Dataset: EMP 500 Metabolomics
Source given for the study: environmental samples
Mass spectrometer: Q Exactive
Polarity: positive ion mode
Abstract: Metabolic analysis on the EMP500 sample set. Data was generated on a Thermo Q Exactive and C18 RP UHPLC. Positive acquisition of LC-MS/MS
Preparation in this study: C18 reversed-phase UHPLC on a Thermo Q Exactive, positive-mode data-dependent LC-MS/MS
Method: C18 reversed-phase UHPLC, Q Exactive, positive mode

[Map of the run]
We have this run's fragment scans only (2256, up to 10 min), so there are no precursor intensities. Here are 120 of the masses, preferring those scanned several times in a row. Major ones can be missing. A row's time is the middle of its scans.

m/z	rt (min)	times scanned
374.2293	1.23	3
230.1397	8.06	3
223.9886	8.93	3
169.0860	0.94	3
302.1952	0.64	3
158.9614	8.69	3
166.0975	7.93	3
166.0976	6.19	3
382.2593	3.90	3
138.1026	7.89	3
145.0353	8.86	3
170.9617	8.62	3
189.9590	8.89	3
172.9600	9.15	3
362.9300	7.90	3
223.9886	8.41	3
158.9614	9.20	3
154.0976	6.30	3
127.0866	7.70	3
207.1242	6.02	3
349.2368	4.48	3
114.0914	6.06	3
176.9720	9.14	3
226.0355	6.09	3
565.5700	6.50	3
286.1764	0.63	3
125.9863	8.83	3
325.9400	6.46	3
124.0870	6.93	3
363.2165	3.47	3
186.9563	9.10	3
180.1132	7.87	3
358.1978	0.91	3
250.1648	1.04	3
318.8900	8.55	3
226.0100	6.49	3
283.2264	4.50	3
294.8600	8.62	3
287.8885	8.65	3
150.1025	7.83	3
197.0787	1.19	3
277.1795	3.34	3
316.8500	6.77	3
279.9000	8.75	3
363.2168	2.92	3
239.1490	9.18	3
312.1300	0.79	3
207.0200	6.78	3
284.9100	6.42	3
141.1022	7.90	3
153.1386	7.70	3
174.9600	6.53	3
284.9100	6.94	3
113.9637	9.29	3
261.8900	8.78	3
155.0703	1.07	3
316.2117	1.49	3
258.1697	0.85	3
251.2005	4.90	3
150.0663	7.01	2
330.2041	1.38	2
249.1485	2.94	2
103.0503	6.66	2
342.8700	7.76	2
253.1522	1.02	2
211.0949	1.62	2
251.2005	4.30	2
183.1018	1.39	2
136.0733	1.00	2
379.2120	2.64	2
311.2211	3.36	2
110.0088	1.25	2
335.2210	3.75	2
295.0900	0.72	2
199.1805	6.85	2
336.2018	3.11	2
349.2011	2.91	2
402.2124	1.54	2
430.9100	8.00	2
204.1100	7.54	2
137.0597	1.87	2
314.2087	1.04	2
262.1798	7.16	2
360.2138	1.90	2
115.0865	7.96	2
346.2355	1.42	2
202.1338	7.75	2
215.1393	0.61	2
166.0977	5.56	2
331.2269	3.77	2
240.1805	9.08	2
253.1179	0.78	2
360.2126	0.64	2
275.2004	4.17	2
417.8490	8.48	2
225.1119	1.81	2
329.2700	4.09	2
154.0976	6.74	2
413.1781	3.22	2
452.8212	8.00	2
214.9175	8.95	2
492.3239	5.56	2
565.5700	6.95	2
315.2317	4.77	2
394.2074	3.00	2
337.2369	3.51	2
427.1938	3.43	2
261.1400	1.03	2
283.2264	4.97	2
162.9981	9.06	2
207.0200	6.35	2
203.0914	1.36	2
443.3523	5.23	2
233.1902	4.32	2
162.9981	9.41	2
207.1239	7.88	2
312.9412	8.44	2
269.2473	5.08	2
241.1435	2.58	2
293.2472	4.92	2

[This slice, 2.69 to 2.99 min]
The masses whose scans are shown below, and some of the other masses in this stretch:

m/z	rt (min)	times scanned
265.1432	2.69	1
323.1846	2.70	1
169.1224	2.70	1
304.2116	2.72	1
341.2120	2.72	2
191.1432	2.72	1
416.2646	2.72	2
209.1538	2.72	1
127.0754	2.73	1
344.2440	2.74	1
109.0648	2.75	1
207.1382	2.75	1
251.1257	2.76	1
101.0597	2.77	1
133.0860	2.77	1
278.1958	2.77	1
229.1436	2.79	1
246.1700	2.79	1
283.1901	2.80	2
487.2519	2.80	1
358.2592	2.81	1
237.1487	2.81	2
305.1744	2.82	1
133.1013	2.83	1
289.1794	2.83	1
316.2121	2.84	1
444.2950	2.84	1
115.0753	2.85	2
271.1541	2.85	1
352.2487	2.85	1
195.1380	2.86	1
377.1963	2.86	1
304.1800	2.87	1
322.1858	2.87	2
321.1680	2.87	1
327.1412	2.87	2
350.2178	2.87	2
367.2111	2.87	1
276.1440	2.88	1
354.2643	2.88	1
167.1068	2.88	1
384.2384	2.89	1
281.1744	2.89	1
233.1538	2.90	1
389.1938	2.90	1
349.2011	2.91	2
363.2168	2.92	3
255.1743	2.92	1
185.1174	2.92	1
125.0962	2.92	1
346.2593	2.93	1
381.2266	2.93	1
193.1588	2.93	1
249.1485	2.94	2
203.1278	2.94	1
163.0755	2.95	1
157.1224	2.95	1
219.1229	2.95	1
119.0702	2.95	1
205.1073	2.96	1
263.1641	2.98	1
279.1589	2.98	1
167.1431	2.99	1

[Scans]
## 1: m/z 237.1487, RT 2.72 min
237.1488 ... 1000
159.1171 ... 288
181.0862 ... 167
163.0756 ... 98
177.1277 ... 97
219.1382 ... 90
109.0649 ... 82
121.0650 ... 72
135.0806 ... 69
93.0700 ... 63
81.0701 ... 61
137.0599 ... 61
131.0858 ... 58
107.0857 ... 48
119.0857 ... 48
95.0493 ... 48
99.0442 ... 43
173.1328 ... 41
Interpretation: Ion C14H21O3+, likely [M+H]+ of C14H20O3; structure open. Estimated probability 0.90.
Peak assignments:
  81.0701 = C6H9+
  93.0700 = C7H9+
  95.0493 = C6H7O+
  99.0442 = C5H7O2+
  107.0857 = C8H11+
  109.0649 = C7H9O+
  119.0857 = C9H11+
  121.0650 = C8H9O+
  131.0858 = C10H11+
  135.0806 = C9H11O+
  137.0599 = C8H9O2+
  159.1171 = C12H15+ (loss of C2H6O3)
  163.0756 = C10H11O2+ (loss of C4H10O)
  173.1328 = C13H17+ (loss of CH2O2 + H2O)
  177.1277 = C12H17O+ (loss of C2H4O2)
  181.0862 = C10H13O3+ (loss of C4H8)
  219.1382 = C14H19O2+ (loss of H2O)
  237.1488 = C14H21O3+ precursor

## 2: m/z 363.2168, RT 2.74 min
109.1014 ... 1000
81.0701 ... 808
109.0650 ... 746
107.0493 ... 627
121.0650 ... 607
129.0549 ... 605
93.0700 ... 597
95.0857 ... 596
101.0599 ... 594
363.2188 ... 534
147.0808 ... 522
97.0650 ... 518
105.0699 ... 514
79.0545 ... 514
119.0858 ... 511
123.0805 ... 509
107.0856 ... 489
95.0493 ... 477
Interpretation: Ion formula C21H31O5+; adduct and structure open. Estimated probability 1.00.
Peak assignments:
  79.0545 = C6H7+
  81.0701 = C6H9+
  93.0700 = C7H9+
  95.0493 = C6H7O+
  95.0857 = C7H11+
  97.0650 = C6H9O+
  101.0599 = C5H9O2+
  105.0699 = C8H9+
  107.0493 = C7H7O+
  107.0856 = C8H11+
  109.0650 = C7H9O+
  109.1014 = C8H13+
  119.0858 = C9H11+
  121.0650 = C8H9O+
  123.0805 = C8H11O+
  129.0549 = C6H9O3+
  147.0808 = C10H11O+
  363.2188 = C21H31O5+ precursor

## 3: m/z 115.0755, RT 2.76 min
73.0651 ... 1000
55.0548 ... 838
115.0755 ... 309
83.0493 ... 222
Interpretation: Ion formula C6H11O2+; adduct and structure open. Estimated probability 1.00.
Peak assignments:
  55.0548 = C4H7+ (loss of C2H4O2)
  73.0651 = C4H9O+ (loss of C2H2O)
  83.0493 = C5H7O+ (loss of CH4O)
  115.0755 = C6H11O2+ precursor

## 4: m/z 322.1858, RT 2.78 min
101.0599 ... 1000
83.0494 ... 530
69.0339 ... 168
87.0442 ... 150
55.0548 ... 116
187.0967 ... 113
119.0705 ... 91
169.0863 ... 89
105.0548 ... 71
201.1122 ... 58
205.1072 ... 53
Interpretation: Ion C14H28NO7+, likely [M+NH4]+ of C14H24O7; structure open. Estimated probability 0.98.
Peak assignments:
  55.0548 = C4H7+
  69.0339 = C4H5O+
  83.0494 = C5H7O+
  87.0442 = C4H7O2+
  101.0599 = C5H9O2+
  105.0548 = C4H9O3+
  119.0705 = C5H11O3+
  169.0863 = C9H13O3+
  187.0967 = C9H15O4+
  201.1122 = C10H17O4+
  205.1072 = C9H17O5+

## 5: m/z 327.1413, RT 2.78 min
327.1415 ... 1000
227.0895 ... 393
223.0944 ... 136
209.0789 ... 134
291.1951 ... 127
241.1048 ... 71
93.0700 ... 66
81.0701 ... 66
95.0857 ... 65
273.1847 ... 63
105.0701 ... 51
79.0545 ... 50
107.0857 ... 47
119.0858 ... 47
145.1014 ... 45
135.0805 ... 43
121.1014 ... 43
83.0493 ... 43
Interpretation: Comes out with scan 4, and the two masses fit one molecule, C14H24O7, as [M+NH4]+ there and [M+Na]+ here. So this ion is probably C14H24NaO7+.
Peak assignments:
  79.0545 = C6H7+
  81.0701 = C6H9+
  83.0493 = C5H7O+
  93.0700 = C7H9+
  95.0857 = C7H11+
  105.0701 = C8H9+
  107.0857 = C8H11+
  119.0858 = C9H11+
  121.1014 = C9H13+
  135.0805 = C9H11O+
  145.1014 = C11H13+
  209.0789 = C9H14NaO4+
  223.0944 = C10H16NaO4+
  227.0895 = C9H16NaO5+
  241.1048 = C10H18NaO5+ (loss of C4H6O2)
  327.1415 = C14H24NaO7+ precursor

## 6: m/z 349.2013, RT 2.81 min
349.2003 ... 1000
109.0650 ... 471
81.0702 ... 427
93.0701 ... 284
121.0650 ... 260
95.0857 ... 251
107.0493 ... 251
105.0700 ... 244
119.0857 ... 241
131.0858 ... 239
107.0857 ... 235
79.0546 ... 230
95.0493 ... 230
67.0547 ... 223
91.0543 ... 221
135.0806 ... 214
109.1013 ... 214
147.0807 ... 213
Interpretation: Ion formula C20H29O5+; adduct and structure open. Estimated probability 1.00.
Peak assignments:
  67.0547 = C5H7+
  79.0546 = C6H7+
  81.0702 = C6H9+
  91.0543 = C7H7+
  93.0701 = C7H9+
  95.0493 = C6H7O+
  95.0857 = C7H11+
  105.0700 = C8H9+
  107.0493 = C7H7O+
  107.0857 = C8H11+
  109.0650 = C7H9O+
  109.1013 = C8H13+
  119.0857 = C9H11+
  121.0650 = C8H9O+
  131.0858 = C10H11+
  135.0806 = C9H11O+
  147.0807 = C10H11O+
  349.2003 = C20H29O5+ precursor

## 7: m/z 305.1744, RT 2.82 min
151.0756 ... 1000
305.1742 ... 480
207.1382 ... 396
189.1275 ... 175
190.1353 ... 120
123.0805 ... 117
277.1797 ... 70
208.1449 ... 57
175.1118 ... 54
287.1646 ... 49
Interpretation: Ion formula C18H25O4+; adduct and structure open. Estimated probability 0.99.
Peak assignments:
  123.0805 = C8H11O+
  151.0756 = C9H11O2+
  175.1118 = C12H15O+
  189.1275 = C13H17O+
  190.1353 = C13H18O+•
  207.1382 = C13H19O2+ (loss of C5H6O2)
  277.1797 = C17H25O3+ (loss of CO)
  287.1646 = C18H23O3+ (loss of H2O)
  305.1742 = C18H25O4+ precursor

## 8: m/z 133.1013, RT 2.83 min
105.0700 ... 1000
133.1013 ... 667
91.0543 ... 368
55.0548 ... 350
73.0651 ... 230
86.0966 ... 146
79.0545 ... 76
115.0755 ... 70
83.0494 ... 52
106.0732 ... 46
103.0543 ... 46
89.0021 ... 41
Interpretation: Precursor loses C2H4 to 105.0700, C3H6 to 91.0543, C6H6 to 55.0548. Low-mass fragments fit 105.0700 C8H9+, 91.0543 C7H7+, 79.0545 C6H7+, 55.0548 C4H7+. Often a marker: 91.0543 (benzyl or tropylium); isomers are possible.

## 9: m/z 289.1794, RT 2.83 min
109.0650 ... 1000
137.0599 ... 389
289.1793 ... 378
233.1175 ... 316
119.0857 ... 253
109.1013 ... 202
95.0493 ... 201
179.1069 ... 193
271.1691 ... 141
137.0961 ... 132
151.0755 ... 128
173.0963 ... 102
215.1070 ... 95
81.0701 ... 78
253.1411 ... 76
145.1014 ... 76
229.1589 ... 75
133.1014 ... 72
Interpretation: Ion formula C18H25O3+; adduct and structure open. Estimated probability 1.00.
Peak assignments:
  81.0701 = C6H9+
  95.0493 = C6H7O+
  109.0650 = C7H9O+
  109.1013 = C8H13+
  119.0857 = C9H11+
  133.1014 = C10H13+
  137.0599 = C8H9O2+
  137.0961 = C9H13O+
  145.1014 = C11H13+
  151.0755 = C9H11O2+
  173.0963 = C12H13O+
  179.1069 = C11H15O2+
  215.1070 = C14H15O2+ (loss of C4H10O)
  229.1589 = C16H21O+ (loss of C2H4O2)
  233.1175 = C14H17O3+ (loss of C4H8)
  271.1691 = C18H23O2+ (loss of H2O)
  289.1793 = C18H25O3+ precursor

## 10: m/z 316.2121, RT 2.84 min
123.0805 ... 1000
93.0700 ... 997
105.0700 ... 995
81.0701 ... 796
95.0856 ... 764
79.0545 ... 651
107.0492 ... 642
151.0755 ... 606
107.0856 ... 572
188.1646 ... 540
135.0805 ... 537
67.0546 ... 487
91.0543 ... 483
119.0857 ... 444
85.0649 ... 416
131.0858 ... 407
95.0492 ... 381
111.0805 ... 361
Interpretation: Ion formula C16H30NO5+; adduct and structure open. Estimated probability 1.00.
Peak assignments:
  67.0546 = C5H7+
  79.0545 = C6H7+
  81.0701 = C6H9+
  85.0649 = C5H9O+
  91.0543 = C7H7+
  93.0700 = C7H9+
  95.0492 = C6H7O+
  95.0856 = C7H11+
  105.0700 = C8H9+
  107.0492 = C7H7O+
  107.0856 = C8H11+
  111.0805 = C7H11O+
  119.0857 = C9H11+
  123.0805 = C8H11O+
  131.0858 = C10H11+
  135.0805 = C9H11O+
  151.0755 = C9H11O2+
  188.1646 = C10H22NO2+

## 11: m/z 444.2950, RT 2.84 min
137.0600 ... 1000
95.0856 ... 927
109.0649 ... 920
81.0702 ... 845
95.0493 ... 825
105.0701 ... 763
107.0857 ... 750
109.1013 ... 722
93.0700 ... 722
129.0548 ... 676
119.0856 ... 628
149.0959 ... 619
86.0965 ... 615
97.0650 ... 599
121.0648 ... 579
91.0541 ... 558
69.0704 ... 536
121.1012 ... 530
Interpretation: Ion formula C23H42NO7+; adduct and structure open. Estimated probability 0.99.
Peak assignments:
  69.0704 = C5H9+
  81.0702 = C6H9+
  91.0541 = C7H7+
  93.0700 = C7H9+
  95.0493 = C6H7O+
  95.0856 = C7H11+
  97.0650 = C6H9O+
  105.0701 = C8H9+
  107.0857 = C8H11+
  109.0649 = C7H9O+
  109.1013 = C8H13+
  119.0856 = C9H11+
  121.0648 = C8H9O+
  121.1012 = C9H13+
  129.0548 = C6H9O3+
  137.0600 = C8H9O2+
  149.0959 = C10H13O+

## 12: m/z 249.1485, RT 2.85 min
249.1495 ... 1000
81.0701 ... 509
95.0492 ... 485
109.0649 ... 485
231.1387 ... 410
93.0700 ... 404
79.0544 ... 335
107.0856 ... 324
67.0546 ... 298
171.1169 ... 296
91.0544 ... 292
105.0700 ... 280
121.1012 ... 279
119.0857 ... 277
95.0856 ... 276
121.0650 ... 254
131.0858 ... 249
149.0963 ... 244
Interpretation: Ion formula C15H21O3+; adduct and structure open. Estimated probability 1.00.
Peak assignments:
  67.0546 = C5H7+
  79.0544 = C6H7+
  81.0701 = C6H9+
  91.0544 = C7H7+
  93.0700 = C7H9+
  95.0492 = C6H7O+
  95.0856 = C7H11+
  105.0700 = C8H9+
  107.0856 = C8H11+
  109.0649 = C7H9O+
  119.0857 = C9H11+
  121.0650 = C8H9O+
  121.1012 = C9H13+
  131.0858 = C10H11+
  149.0963 = C10H13O+
  171.1169 = C13H15+ (loss of C2H6O3)
  231.1387 = C15H19O2+ (loss of H2O)
  249.1495 = C15H21O3+ precursor

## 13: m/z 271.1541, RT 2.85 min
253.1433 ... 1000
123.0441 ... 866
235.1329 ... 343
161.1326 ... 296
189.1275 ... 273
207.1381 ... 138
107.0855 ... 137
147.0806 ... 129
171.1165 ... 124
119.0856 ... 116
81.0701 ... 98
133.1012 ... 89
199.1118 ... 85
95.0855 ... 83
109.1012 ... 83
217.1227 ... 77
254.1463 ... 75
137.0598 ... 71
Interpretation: Ion formula C14H23O5+; adduct and structure open. Estimated probability 1.00.
Peak assignments:
  81.0701 = C6H9+
  95.0855 = C7H11+
  107.0855 = C8H11+
  109.1012 = C8H13+
  119.0856 = C9H11+
  123.0441 = C7H7O2+
  133.1012 = C10H13+
  137.0598 = C8H9O2+
  147.0806 = C10H11O+
  161.1326 = C12H17+
  171.1165 = C13H15+
  189.1275 = C13H17O+
  199.1118 = C14H15O+
  207.1381 = C13H19O2+ (loss of CH2O2 + H2O)
  217.1227 = C14H17O2+ (loss of 3 H2O)
  235.1329 = C14H19O3+ (loss of 2 H2O)
  253.1433 = C14H21O4+ (loss of H2O)

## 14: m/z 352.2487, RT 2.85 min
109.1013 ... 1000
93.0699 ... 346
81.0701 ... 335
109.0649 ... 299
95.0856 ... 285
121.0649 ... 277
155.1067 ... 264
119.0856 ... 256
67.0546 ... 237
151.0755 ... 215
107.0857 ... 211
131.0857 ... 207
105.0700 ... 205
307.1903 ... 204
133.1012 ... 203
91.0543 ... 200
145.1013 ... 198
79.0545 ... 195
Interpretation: Ion formula C20H34NO4+; adduct and structure open. Estimated probability 1.00.
Peak assignments:
  67.0546 = C5H7+
  79.0545 = C6H7+
  81.0701 = C6H9+
  91.0543 = C7H7+
  93.0699 = C7H9+
  95.0856 = C7H11+
  105.0700 = C8H9+
  107.0857 = C8H11+
  109.0649 = C7H9O+
  109.1013 = C8H13+
  119.0856 = C9H11+
  121.0649 = C8H9O+
  131.0857 = C10H11+
  133.1012 = C10H13+
  145.1013 = C11H13+
  151.0755 = C9H11O2+
  155.1067 = C9H15O2+
  307.1903 = C18H27O4+ (loss of C2H7N)

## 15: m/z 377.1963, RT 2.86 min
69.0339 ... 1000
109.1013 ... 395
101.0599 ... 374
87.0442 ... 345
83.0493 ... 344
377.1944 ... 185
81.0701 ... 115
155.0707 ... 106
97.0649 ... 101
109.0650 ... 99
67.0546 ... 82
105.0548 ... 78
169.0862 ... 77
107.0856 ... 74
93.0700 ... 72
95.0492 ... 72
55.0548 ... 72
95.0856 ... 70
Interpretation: Tentative composition C21H29O6+. Estimated probability 0.68.
Peak assignments:
  55.0548 = C4H7+
  67.0546 = C5H7+
  69.0339 = C4H5O+
  81.0701 = C6H9+
  83.0493 = C5H7O+
  87.0442 = C4H7O2+
  93.0700 = C7H9+
  95.0492 = C6H7O+
  95.0856 = C7H11+
  97.0649 = C6H9O+
  101.0599 = C5H9O2+
  105.0548 = C4H9O3+
  107.0856 = C8H11+
  109.0650 = C7H9O+
  109.1013 = C8H13+
  155.0707 = C8H11O3+
  169.0862 = C9H13O3+
  377.1944 = C21H29O6+ precursor

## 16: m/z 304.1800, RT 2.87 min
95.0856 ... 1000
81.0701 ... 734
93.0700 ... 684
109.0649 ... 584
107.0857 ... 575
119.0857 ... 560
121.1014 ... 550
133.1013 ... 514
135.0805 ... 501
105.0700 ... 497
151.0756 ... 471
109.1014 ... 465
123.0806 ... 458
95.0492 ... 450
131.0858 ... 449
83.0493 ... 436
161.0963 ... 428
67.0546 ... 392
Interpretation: Low-mass fragments fit 133.1013 C10H13+, 131.0858 C10H11+, 121.1014 C9H13+, 119.0857 C9H11+, 109.1014 C8H13+, 107.0857 C8H11+, 105.0700 C8H9+, 95.0856 C7H11+, 93.0700 C7H9+, 81.0701 C6H9+, 67.0546 C5H7+.

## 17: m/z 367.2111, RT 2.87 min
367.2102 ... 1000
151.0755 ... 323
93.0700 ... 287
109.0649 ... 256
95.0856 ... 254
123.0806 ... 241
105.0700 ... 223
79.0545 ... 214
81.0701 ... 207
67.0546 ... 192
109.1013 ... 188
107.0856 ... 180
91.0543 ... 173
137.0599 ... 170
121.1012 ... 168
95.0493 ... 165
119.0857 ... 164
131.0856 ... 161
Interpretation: Ion formula C20H31O6+; adduct and structure open. Estimated probability 0.99.
Peak assignments:
  67.0546 = C5H7+
  79.0545 = C6H7+
  81.0701 = C6H9+
  91.0543 = C7H7+
  93.0700 = C7H9+
  95.0493 = C6H7O+
  95.0856 = C7H11+
  105.0700 = C8H9+
  107.0856 = C8H11+
  109.0649 = C7H9O+
  109.1013 = C8H13+
  119.0857 = C9H11+
  121.1012 = C9H13+
  123.0806 = C8H11O+
  131.0856 = C10H11+
  137.0599 = C8H9O2+
  151.0755 = C9H11O2+
  367.2102 = C20H31O6+ precursor

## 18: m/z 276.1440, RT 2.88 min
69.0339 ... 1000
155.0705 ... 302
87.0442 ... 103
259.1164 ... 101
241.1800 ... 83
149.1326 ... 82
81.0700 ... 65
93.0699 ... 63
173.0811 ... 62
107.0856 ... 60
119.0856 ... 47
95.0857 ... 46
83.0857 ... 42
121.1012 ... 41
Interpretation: Ion C12H22NO6+, likely [M+NH4]+ of C12H18O6; structure open. Estimated probability 0.91.
Ranked candidates for C12H18O6 [M+NH4]+:
  0.10 3,8,12-trimethyl-1,5,9-trioxacyclododecane-2,6,10-trione, CC1CC(=O)OCC(C)C(=O)OC(C)CC(=O)O1
  0.08 C=C(C)C(=O)OCC(O)C(O)COC(=O)C(=C)C
  0.08 4,8,12-trimethyl-1,5,9-trioxacyclododecane-2,6,10-trione, CC1CC(=O)OC(C)CC(=O)OC(C)CC(=O)O1
  0.07 CC=CC(=O)OCC(O)C(O)COC(=O)C=CC
  0.05 3-[3-[(Z)-but-2-enoyl]oxybutanoyloxy]butanoic acid, CC=CC(=O)OC(C)CC(=O)OC(C)CC(=O)O
  0.62 something else
Peak assignments:
  69.0339 = C4H5O+
  81.0700 = C6H9+
  83.0857 = C6H11+
  87.0442 = C4H7O2+
  93.0699 = C7H9+
  95.0857 = C7H11+
  107.0856 = C8H11+
  119.0856 = C9H11+
  121.1012 = C9H13+
  149.1326 = C11H17+
  155.0705 = C8H11O3+
  173.0811 = C8H13O4+
  259.1164 = C12H19O6+ (loss of NH3)

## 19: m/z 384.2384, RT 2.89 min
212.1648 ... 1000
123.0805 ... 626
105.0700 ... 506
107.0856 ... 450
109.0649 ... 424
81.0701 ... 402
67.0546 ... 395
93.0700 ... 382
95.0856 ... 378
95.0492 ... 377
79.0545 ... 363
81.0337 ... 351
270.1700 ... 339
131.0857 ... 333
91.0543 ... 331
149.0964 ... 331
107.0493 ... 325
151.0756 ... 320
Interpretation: Ion formula C20H34NO6+; adduct and structure open. Estimated probability 1.00.
Peak assignments:
  67.0546 = C5H7+
  79.0545 = C6H7+
  81.0337 = C5H5O+
  81.0701 = C6H9+
  91.0543 = C7H7+
  93.0700 = C7H9+
  95.0492 = C6H7O+
  95.0856 = C7H11+
  105.0700 = C8H9+
  107.0493 = C7H7O+
  107.0856 = C8H11+
  109.0649 = C7H9O+
  123.0805 = C8H11O+
  131.0857 = C10H11+
  149.0964 = C10H13O+
  151.0756 = C9H11O2+
  212.1648 = C12H22NO2+
  270.1700 = C14H24NO4+

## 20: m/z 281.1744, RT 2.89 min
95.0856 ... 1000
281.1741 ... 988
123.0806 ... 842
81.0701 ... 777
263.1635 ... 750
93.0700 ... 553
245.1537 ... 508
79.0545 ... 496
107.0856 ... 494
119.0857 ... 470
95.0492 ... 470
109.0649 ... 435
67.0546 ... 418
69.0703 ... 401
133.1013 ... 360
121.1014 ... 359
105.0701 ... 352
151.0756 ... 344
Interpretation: Ion formula C16H25O4+; adduct and structure open. Estimated probability 1.00.
Peak assignments:
  67.0546 = C5H7+
  69.0703 = C5H9+
  79.0545 = C6H7+
  81.0701 = C6H9+
  93.0700 = C7H9+
  95.0492 = C6H7O+
  95.0856 = C7H11+
  105.0701 = C8H9+
  107.0856 = C8H11+
  109.0649 = C7H9O+
  119.0857 = C9H11+
  121.1014 = C9H13+
  123.0806 = C8H11O+
  133.1013 = C10H13+
  151.0756 = C9H11O2+
  245.1537 = C16H21O2+ (loss of 2 H2O)
  263.1635 = C16H23O3+ (loss of H2O)
  281.1741 = C16H25O4+ precursor

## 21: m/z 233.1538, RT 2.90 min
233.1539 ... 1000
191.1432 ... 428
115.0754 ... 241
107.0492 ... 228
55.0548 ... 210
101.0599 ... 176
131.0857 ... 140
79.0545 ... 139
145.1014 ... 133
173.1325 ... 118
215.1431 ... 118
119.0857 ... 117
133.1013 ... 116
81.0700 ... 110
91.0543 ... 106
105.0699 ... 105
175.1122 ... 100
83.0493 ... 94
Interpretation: Ion formula C15H21O2+; adduct and structure open. Estimated probability 1.00.
Peak assignments:
  55.0548 = C4H7+
  79.0545 = C6H7+
  81.0700 = C6H9+
  83.0493 = C5H7O+
  91.0543 = C7H7+
  101.0599 = C5H9O2+
  105.0699 = C8H9+
  107.0492 = C7H7O+
  115.0754 = C6H11O2+
  119.0857 = C9H11+
  131.0857 = C10H11+
  133.1013 = C10H13+
  145.1014 = C11H13+ (loss of C4H8O2)
  173.1325 = C13H17+ (loss of C2H4O2)
  175.1122 = C12H15O+ (loss of C3H6O)
  191.1432 = C13H19O+ (loss of C2H2O)
  215.1431 = C15H19O+ (loss of H2O)
  233.1539 = C15H21O2+ precursor

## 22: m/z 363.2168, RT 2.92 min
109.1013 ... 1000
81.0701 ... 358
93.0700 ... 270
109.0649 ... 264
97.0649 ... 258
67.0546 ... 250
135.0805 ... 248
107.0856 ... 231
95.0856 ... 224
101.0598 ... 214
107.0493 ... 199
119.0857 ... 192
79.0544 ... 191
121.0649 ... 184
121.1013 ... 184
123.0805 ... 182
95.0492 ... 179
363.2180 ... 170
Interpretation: Level 3: related to the [M+H]+ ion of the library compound, CC(=O)OC1C(=O)C(C)=C(CCC(C)CC(=O)O)C2(C)CCCC(C)(C)C12, with -CH4 (-16.0313 Da). Likely C21H30O5, observed as [M+H]+. The scaffold is a hypothesis.
Peak assignments:
  67.0546 = C5H7+
  79.0544 = C6H7+
  81.0701 = C6H9+
  93.0700 = C7H9+
  95.0492 = C6H7O+
  95.0856 = C7H11+
  107.0493 = C7H7O+
  107.0856 = C8H11+
  109.0649 = C7H9O+
  109.1013 = C8H13+
  119.0857 = C9H11+
  121.0649 = C8H9O+
  121.1013 = C9H13+
  123.0805 = C8H11O+
  135.0805 = C9H11O+
  363.2180 = C21H31O5+ precursor

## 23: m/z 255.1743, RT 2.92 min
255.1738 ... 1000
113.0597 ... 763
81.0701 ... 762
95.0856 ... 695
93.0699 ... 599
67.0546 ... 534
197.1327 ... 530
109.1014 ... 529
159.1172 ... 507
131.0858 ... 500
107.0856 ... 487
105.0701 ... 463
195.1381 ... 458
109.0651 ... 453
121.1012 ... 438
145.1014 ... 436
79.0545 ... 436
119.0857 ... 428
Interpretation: Tentative composition C18H23O+. Estimated probability 0.55.
Peak assignments:
  67.0546 = C5H7+
  79.0545 = C6H7+
  81.0701 = C6H9+
  93.0699 = C7H9+
  95.0856 = C7H11+
  105.0701 = C8H9+
  107.0856 = C8H11+
  109.0651 = C7H9O+
  109.1014 = C8H13+
  119.0857 = C9H11+
  121.1012 = C9H13+
  131.0858 = C10H11+
  145.1014 = C11H13+
  159.1172 = C12H15+ (loss of C6H8O)
  197.1327 = C15H17+ (loss of C3H6O)
  255.1738 = C18H23O+ precursor

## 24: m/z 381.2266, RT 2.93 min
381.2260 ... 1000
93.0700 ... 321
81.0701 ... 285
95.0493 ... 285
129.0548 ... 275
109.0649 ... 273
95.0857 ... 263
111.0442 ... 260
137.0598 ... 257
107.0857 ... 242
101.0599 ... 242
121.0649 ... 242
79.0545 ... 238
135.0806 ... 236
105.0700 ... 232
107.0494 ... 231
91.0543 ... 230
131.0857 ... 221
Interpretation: Level 3: related to the [M+H]+ ion of 7-hydroxy-1,4a-dimethyl-9-oxo-7-propan-2-yl-2,3,4,4b,5,6,10,10a-octahydrophenanthrene-1-carboxylic acid, CC(C)C1(O)C=C2C(=O)CC3C(C)(C(=O)O)CCCC3(C)C2CC1, with +CH2O2 (+46.0055 Da). Formula C21H32O6, [M+H]+. The formula is firmer than the structure.
Peak assignments:
  79.0545 = C6H7+
  81.0701 = C6H9+
  91.0543 = C7H7+
  93.0700 = C7H9+
  95.0493 = C6H7O+
  95.0857 = C7H11+
  101.0599 = C5H9O2+
  105.0700 = C8H9+
  107.0494 = C7H7O+
  107.0857 = C8H11+
  109.0649 = C7H9O+
  121.0649 = C8H9O+
  131.0857 = C10H11+
  135.0806 = C9H11O+
  137.0598 = C8H9O2+
  381.2260 = C21H33O6+ precursor

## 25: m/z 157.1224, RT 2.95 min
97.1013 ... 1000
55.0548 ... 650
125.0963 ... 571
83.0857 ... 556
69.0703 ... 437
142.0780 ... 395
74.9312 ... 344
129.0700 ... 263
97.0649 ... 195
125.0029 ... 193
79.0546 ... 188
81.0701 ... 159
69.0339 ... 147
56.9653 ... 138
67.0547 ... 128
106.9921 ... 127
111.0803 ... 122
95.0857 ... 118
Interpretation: Ion formula C9H17O2+; adduct and structure open. Estimated probability 1.00.
Peak assignments:
  55.0548 = C4H7+
  67.0547 = C5H7+ (loss of C4H10O2)
  69.0339 = C4H5O+ (loss of C5H12O)
  69.0703 = C5H9+ (loss of C4H8O2)
  79.0546 = C6H7+
  81.0701 = C6H9+ (loss of C3H8O2)
  83.0857 = C6H11+ (loss of C3H6O2)
  95.0857 = C7H11+ (loss of C2H6O2)
  97.0649 = C6H9O+ (loss of C3H8O)
  97.1013 = C7H13+ (loss of C2H4O2)
  111.0803 = C7H11O+ (loss of C2H6O)
  125.0963 = C8H13O+ (loss of CH4O)

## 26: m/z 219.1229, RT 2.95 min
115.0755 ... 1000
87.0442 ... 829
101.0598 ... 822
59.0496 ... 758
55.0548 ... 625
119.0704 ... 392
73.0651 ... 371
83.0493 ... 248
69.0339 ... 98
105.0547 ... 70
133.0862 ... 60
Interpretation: Ion C10H19O5+, likely [M+H]+ of C10H18O5; structure open. Estimated probability 0.99.
Ranked candidates for C10H18O5 [M+H]+:
  0.04 3-(3-hydroxypentanoyloxy)pentanoic acid, CCC(O)CC(=O)OC(CC)CC(=O)O
  0.04 methyl 3-(3-hydroxybutanoyloxy)pentanoate, CCC(CC(=O)OC)OC(=O)CC(C)O
  0.04 3-(3-hydroxyhexanoyloxy)butanoic acid, CCCC(O)CC(=O)OC(C)CC(=O)O
  0.88 something else
Peak assignments:
  55.0548 = C4H7+
  59.0496 = C3H7O+
  69.0339 = C4H5O+
  73.0651 = C4H9O+
  83.0493 = C5H7O+
  87.0442 = C4H7O2+
  101.0598 = C5H9O2+
  105.0547 = C4H9O3+
  115.0755 = C6H11O2+
  119.0704 = C5H11O3+
  133.0862 = C6H13O3+ (loss of C4H6O2)

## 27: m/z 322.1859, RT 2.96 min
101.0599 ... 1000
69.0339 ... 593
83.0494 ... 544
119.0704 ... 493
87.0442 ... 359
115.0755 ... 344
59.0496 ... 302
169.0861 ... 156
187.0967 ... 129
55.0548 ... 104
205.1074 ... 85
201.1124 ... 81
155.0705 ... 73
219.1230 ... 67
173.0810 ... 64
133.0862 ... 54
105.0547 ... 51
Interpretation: Ion C14H28NO7+, likely [M+NH4]+ of C14H24O7; structure open. Estimated probability 1.00. Class: Carboxylic acids and derivatives.
Ranked candidates for C14H24O7 [M+NH4]+:
  0.14 COC(=O)CC(C)OC(=O)CC(C)OC(=O)CC(C)OC
  0.03 CCC(CC(=O)OC(C)CC(=O)OC)OC(=O)CC(C)O (in silico)
  0.83 something else
Peak assignments:
  55.0548 = C4H7+
  59.0496 = C3H7O+
  69.0339 = C4H5O+
  83.0494 = C5H7O+
  87.0442 = C4H7O2+
  101.0599 = C5H9O2+
  105.0547 = C4H9O3+
  115.0755 = C6H11O2+
  119.0704 = C5H11O3+
  133.0862 = C6H13O3+
  155.0705 = C8H11O3+
  169.0861 = C9H13O3+
  173.0810 = C8H13O4+
  187.0967 = C9H15O4+
  201.1124 = C10H17O4+
  205.1074 = C9H17O5+
  219.1230 = C10H19O5+

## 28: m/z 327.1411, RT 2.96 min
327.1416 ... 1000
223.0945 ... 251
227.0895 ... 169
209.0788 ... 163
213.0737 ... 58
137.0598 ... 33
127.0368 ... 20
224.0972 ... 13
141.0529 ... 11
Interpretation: Comes out with scan 4, and together they fit one molecule, C14H24O7, as [M+NH4]+ there and [M+Na]+ here. So this ion is probably C14H24NaO7+.
Peak assignments:
  127.0368 = C4H8NaO3+
  137.0598 = C8H9O2+
  141.0529 = C5H10NaO3+
  209.0788 = C9H14NaO4+
  213.0737 = C8H14NaO5+
  223.0945 = C10H16NaO4+
  227.0895 = C9H16NaO5+
  327.1416 = C14H24NaO7+ precursor

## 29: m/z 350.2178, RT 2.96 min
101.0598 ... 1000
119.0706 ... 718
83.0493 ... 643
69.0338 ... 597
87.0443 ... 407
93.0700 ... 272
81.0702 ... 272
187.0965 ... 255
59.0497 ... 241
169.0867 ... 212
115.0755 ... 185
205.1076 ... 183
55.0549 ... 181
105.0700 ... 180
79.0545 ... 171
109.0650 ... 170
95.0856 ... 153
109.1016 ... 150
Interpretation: Ion C16H32NO7+, likely [M+NH4]+ of C16H28O7; structure open. A better scan would help confirm this. Estimated probability 0.92.
Peak assignments:
  55.0549 = C4H7+
  59.0497 = C3H7O+
  69.0338 = C4H5O+
  79.0545 = C6H7+
  81.0702 = C6H9+
  83.0493 = C5H7O+
  87.0443 = C4H7O2+
  93.0700 = C7H9+
  95.0856 = C7H11+
  101.0598 = C5H9O2+
  105.0700 = C8H9+
  109.0650 = C7H9O+
  109.1016 = C8H13+
  115.0755 = C6H11O2+
  119.0706 = C5H11O3+
  169.0867 = C9H13O3+
  187.0965 = C9H15O4+
  205.1076 = C9H17O5+

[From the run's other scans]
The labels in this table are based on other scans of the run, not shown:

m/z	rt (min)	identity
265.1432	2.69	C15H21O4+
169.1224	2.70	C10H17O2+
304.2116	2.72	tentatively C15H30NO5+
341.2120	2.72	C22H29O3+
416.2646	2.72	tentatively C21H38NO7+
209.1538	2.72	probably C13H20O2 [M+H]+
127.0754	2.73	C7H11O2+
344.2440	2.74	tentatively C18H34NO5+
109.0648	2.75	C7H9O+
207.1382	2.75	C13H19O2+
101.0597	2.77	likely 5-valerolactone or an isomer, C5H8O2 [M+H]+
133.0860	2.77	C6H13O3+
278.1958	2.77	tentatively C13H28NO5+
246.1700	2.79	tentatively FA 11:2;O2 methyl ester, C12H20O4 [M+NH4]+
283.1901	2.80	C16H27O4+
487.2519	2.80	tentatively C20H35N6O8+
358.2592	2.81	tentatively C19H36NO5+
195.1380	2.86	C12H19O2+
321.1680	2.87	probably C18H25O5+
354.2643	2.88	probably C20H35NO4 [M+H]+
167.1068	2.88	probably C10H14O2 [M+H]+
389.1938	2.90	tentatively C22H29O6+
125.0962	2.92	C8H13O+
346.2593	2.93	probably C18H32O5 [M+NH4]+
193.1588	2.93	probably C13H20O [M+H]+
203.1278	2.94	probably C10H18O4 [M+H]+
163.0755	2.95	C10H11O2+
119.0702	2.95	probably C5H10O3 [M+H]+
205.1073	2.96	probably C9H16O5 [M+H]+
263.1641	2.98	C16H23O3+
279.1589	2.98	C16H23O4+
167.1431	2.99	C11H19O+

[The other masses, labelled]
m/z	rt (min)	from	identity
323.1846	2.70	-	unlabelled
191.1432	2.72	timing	probably [M+H-H2O]+ of the molecule that gives 209.1538 (C13H20O2)
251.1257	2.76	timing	probably [M+Na]+ of the molecule that gives 246.1700 (tentatively FA 11:2;O2 methyl ester)
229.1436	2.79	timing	probably [M+H]+ of the molecule that gives 246.1700 (tentatively FA 11:2;O2 methyl ester)
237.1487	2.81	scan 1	probably C14H20O3 [M+H]+
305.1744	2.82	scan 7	C18H25O4+
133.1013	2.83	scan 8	unlabelled
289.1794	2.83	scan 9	C18H25O3+
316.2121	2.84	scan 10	C16H30NO5+
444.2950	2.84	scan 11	C23H42NO7+
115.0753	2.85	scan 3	C6H11O2+
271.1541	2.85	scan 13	C14H23O5+
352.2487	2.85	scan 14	C20H34NO4+
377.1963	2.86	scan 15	tentatively C21H29O6+
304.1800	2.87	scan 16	unlabelled
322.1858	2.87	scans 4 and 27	probably C14H24O7 [M+NH4]+
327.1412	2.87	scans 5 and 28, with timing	probably [M+Na]+ of the molecule that gives 322.1858 (C14H24O7)
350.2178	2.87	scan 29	probably C16H28O7 [M+NH4]+
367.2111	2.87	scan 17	C20H31O6+
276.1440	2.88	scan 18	probably C12H18O6 [M+NH4]+
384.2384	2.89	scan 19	C20H34NO6+
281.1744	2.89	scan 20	C16H25O4+
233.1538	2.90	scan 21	C15H21O2+
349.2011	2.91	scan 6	C20H29O5+
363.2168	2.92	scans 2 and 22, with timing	probably [M+H-H2O]+ of the molecule that gives 381.2266 (C21H32O6)
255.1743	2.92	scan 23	tentatively C18H23O+
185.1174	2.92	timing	probably [M+H-H2O]+ of the molecule that gives 203.1278 (C10H18O4)
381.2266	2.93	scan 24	probably C21H32O6 [M+H]+
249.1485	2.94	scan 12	C15H21O3+
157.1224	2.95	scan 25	C9H17O2+
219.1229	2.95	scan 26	probably C10H18O5 [M+H]+

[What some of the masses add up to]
- At 2.72 min, 2 masses probably come from one molecule, C13H20O2: 209.1538 [M+H]+ and 191.1432 [M+H-H2O]+.
- At 2.79 min, 3 masses probably come from one molecule, tentatively FA 11:2;O2 methyl ester (C12H20O4): 246.1700 [M+NH4]+, 229.1436 [M+H]+ and 251.1257 [M+Na]+.
- At 2.87 min, 2 masses probably come from one molecule, C14H24O7: 322.1858 [M+NH4]+ and 327.1412 [M+Na]+.
- At 2.93 min, 2 masses probably come from one molecule, C21H32O6: 381.2266 [M+H]+ and 363.2168 [M+H-H2O]+.
- At 2.94 min, 2 masses probably come from one molecule, C10H18O4: 203.1278 [M+H]+ and 185.1174 [M+H-H2O]+.